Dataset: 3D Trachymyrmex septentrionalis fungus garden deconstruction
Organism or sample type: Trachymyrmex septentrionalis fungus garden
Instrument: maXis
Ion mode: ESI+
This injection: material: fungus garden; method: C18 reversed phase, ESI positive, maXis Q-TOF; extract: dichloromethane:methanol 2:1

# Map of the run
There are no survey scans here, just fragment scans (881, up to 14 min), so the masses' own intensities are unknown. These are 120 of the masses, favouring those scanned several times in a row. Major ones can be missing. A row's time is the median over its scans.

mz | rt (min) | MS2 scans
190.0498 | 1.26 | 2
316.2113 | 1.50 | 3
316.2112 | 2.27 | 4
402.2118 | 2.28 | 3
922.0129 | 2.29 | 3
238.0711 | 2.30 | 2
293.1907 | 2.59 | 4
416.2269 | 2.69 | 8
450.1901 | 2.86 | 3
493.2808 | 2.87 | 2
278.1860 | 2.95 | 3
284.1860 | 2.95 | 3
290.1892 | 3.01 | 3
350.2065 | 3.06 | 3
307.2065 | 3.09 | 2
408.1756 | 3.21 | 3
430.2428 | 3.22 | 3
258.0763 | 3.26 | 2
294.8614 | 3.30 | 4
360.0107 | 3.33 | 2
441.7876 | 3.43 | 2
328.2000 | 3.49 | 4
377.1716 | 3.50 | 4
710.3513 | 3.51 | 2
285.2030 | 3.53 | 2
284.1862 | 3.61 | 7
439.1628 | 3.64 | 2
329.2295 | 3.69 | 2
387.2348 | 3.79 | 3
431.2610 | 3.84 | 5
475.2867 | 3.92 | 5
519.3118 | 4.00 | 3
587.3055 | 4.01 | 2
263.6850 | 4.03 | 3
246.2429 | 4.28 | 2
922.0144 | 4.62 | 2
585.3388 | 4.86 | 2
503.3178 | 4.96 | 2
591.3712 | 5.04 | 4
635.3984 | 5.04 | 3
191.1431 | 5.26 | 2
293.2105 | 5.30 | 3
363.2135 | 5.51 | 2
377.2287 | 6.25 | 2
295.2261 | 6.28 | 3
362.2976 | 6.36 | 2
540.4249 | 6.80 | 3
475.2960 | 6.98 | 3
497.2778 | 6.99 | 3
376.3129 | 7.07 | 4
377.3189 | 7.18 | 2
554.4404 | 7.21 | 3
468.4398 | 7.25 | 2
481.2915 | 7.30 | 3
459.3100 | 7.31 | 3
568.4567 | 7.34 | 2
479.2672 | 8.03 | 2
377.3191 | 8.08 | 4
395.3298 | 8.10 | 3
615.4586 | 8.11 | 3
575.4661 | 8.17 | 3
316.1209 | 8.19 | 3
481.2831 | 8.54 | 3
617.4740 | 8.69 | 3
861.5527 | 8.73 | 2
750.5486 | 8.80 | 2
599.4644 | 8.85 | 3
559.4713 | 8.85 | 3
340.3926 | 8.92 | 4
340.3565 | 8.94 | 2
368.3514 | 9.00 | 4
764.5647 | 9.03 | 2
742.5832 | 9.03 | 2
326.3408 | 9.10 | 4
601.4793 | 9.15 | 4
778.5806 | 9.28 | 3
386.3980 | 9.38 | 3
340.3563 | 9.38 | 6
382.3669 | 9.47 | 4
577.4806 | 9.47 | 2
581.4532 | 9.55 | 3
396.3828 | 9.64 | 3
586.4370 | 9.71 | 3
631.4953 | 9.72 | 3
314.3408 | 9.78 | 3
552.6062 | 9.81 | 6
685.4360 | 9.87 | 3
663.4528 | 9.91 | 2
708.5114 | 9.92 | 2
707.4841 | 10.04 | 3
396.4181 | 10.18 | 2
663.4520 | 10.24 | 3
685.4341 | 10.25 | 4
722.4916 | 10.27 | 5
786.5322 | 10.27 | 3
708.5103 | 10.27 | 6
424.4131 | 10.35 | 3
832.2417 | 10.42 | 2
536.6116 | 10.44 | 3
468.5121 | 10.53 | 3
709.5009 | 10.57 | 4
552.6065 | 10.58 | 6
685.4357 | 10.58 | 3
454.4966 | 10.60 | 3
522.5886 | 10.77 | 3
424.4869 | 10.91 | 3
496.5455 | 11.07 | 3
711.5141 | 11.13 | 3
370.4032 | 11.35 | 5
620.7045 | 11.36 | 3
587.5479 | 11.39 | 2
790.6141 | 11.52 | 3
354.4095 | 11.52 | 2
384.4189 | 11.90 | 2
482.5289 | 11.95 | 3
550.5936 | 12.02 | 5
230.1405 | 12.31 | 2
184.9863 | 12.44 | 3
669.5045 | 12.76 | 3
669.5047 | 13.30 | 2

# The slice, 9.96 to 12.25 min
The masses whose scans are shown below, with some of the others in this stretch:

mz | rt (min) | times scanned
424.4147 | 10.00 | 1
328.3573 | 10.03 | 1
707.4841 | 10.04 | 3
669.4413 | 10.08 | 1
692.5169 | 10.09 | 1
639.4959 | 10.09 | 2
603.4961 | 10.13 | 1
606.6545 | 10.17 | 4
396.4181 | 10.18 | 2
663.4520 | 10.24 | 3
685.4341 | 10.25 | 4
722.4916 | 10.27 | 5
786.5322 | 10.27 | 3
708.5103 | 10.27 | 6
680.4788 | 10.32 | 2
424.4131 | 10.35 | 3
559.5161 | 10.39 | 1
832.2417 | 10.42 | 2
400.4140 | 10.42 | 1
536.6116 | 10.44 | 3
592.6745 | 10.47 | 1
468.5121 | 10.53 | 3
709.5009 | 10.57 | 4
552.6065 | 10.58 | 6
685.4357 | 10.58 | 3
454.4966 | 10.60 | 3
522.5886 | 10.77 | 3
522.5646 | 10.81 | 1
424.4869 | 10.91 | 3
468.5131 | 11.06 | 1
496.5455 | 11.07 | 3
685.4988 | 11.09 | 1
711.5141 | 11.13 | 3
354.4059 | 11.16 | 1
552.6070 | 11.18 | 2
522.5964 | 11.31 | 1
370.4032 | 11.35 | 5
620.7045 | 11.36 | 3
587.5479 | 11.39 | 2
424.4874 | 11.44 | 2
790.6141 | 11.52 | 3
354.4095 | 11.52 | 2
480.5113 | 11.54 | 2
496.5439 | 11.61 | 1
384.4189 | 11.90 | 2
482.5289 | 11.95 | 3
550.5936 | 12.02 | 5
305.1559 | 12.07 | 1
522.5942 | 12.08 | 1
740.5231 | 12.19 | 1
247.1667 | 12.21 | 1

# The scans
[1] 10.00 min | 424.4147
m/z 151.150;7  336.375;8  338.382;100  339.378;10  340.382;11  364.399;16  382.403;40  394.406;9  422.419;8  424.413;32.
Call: Tentative composition C27H54NO2+. This scan alone may not settle the call.

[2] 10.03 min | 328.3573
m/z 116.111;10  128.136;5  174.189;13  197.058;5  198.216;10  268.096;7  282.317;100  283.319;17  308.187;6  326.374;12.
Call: Ion C21H46NO+, likely [M+H]+ of C21H45NO; structure open. This scan alone may not settle the call.
Annotated peaks:
  282.317 C19H40N+ (loss of C2H6O)

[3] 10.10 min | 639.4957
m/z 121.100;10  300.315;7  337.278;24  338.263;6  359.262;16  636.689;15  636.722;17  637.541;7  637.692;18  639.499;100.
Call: Tentative composition C41H67O5+.

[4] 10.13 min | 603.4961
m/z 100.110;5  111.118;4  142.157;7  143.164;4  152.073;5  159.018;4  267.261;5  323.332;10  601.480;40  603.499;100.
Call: Tentative composition C38H67O5+. This scan alone may not settle the call.

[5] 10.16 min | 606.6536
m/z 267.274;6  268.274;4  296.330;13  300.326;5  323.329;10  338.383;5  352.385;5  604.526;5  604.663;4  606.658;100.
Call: Reads as siloxane background ion. This scan alone may not settle the call.

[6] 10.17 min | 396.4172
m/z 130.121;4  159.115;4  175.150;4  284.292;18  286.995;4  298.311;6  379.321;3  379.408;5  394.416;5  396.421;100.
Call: Tentative composition C26H54NO+. This scan alone may not settle the call.

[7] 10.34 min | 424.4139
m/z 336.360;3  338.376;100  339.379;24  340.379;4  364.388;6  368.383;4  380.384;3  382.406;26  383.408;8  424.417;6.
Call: The ion is C27H54NO2+. This scan alone may not settle the call.

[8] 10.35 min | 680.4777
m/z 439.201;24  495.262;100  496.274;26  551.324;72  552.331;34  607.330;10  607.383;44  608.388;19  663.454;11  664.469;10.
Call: Tentative composition C42H67NO4P+.

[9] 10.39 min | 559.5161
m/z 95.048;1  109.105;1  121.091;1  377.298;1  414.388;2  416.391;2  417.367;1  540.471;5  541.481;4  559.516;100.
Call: The ion is C34H68N2NaO2+. Another ion of the same compound would help confirm this.

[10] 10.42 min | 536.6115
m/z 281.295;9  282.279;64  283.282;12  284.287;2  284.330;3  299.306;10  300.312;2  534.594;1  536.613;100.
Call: Tentative composition C37H78N+.

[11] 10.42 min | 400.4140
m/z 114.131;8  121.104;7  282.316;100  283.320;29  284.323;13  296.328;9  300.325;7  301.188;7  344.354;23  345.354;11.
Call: Tentative composition C25H54NO2+. This scan alone may not settle the call.
Annotated peaks:
  282.316 C19H40N+ (loss of C6H14O2)
  300.325 C19H42NO+ (loss of C6H12O)
  344.354 C21H46NO2+ (loss of C4H8)

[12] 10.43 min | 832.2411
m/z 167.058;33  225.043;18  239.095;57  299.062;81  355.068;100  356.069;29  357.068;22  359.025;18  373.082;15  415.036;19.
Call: Reads as siloxane background ion.

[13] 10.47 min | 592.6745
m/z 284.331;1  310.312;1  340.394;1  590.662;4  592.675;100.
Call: Ion C41H86N+, likely [M+H]+ of C41H85N; structure open.

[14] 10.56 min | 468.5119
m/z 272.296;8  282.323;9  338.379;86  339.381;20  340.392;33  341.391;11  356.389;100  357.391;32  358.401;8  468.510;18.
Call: Tentative composition C31H66NO+.
Annotated peaks:
  272.296 C17H38NO+ (loss of C14H28)
  338.379 C23H48N+ (loss of C8H18O)
  356.389 C23H50NO+ (loss of C8H16)

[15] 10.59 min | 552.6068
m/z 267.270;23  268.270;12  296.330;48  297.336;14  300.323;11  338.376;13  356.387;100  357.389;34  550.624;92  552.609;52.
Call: Tentative composition C37H78NO+.

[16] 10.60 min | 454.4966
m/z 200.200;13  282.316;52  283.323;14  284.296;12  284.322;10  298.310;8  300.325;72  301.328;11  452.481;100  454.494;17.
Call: Tentative composition C30H64NO+. This scan alone may not settle the call.

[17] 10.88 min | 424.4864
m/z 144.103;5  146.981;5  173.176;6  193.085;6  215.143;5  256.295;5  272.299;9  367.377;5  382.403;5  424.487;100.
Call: Tentative composition C29H62N+. This scan alone may not settle the call.

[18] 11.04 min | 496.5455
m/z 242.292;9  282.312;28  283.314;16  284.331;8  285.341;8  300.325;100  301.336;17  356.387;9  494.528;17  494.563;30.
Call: Tentative composition C33H70NO+.

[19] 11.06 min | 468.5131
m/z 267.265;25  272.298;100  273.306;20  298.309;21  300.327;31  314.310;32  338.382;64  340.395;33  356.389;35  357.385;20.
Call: Tentative composition C31H66NO+. Much of the strong signal is not assigned to this ion.

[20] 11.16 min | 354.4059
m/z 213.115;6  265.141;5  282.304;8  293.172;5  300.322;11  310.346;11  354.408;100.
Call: The ion is C24H52N+.

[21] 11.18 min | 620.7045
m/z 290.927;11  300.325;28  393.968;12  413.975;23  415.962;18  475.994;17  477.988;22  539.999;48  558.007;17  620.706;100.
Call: Reads as inorganic or metal-containing ion. This scan alone may not settle the call.

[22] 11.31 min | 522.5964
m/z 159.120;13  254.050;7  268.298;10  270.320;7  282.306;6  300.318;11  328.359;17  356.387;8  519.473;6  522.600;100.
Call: Tentative composition C36H76N+.

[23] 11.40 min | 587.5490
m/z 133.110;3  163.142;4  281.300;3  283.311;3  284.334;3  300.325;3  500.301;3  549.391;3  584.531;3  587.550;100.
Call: The ion is C36H72N2NaO2+. Another ion of the same compound would help confirm this.

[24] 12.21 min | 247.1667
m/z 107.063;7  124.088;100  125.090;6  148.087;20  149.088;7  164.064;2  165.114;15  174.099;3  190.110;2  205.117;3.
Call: The ion is C12H19N6+. Another ion of the same compound would help confirm this.
Annotated peaks:
  124.088 C6H10N3+ (loss of C6H9N3)
  148.087 C8H10N3+ (loss of C4H9N3)
  165.114 C8H13N4+ (loss of C4H6N2)

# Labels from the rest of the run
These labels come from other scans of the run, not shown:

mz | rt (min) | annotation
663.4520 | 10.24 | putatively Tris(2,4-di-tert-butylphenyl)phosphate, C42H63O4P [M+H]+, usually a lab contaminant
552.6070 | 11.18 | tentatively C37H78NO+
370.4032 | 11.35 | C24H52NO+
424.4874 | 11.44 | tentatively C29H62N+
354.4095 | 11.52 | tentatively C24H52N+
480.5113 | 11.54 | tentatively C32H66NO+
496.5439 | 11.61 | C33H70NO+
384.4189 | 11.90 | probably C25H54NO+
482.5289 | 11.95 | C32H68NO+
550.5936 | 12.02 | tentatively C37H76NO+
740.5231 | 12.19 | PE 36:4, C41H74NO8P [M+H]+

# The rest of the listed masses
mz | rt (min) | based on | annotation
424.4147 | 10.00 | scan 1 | tentatively C27H54NO2+
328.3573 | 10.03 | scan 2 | probably C21H45NO [M+H]+
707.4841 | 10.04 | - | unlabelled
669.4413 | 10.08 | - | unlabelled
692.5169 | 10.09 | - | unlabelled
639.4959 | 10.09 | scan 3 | tentatively C41H67O5+
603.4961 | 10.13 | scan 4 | tentatively C38H67O5+
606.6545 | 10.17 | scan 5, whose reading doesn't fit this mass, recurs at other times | unlabelled (perhaps background, or a peak's tail)
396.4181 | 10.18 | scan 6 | tentatively C26H54NO+
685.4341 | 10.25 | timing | probably [M+Na]+ of the molecule that gives 663.4520 (putatively Tris(2,4-di-tert-butylphenyl)phosphate), usually a lab contaminant
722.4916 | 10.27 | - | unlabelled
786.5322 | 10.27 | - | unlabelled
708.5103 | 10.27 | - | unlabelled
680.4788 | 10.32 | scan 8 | tentatively C42H67NO4P+
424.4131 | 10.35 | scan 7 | probably C27H54NO2+
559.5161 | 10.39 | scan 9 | probably C34H68N2NaO2+
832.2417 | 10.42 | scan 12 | probably a siloxane background ion
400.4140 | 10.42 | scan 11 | tentatively C25H54NO2+
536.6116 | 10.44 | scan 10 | tentatively C37H78N+
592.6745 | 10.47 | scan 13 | probably C41H85N [M+H]+
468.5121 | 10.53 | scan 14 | tentatively C31H66NO+
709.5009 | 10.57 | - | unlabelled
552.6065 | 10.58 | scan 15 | tentatively C37H78NO+
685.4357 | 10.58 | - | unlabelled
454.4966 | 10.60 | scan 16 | tentatively C30H64NO+
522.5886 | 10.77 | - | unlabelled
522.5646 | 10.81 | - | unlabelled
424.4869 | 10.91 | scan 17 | tentatively C29H62N+
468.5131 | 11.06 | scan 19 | tentatively C31H66NO+ (the spectrum may be mixed)
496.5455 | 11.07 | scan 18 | tentatively C33H70NO+
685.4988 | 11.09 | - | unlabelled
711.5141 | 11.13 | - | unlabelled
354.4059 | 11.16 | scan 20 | probably C24H52N+
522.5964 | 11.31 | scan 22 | tentatively C36H76N+
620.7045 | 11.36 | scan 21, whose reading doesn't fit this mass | unlabelled
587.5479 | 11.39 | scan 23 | probably C36H72N2NaO2+
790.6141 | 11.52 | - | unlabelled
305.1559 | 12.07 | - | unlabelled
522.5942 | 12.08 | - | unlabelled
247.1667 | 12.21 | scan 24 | probably C12H19N6+

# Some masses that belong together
- At 10.24 min, 2 masses probably come from one molecule, putatively Tris(2,4-di-tert-butylphenyl)phosphate (C42H63O4P), usually a lab contaminant: 663.4520 [M+H]+ and 685.4341 [M+Na]+.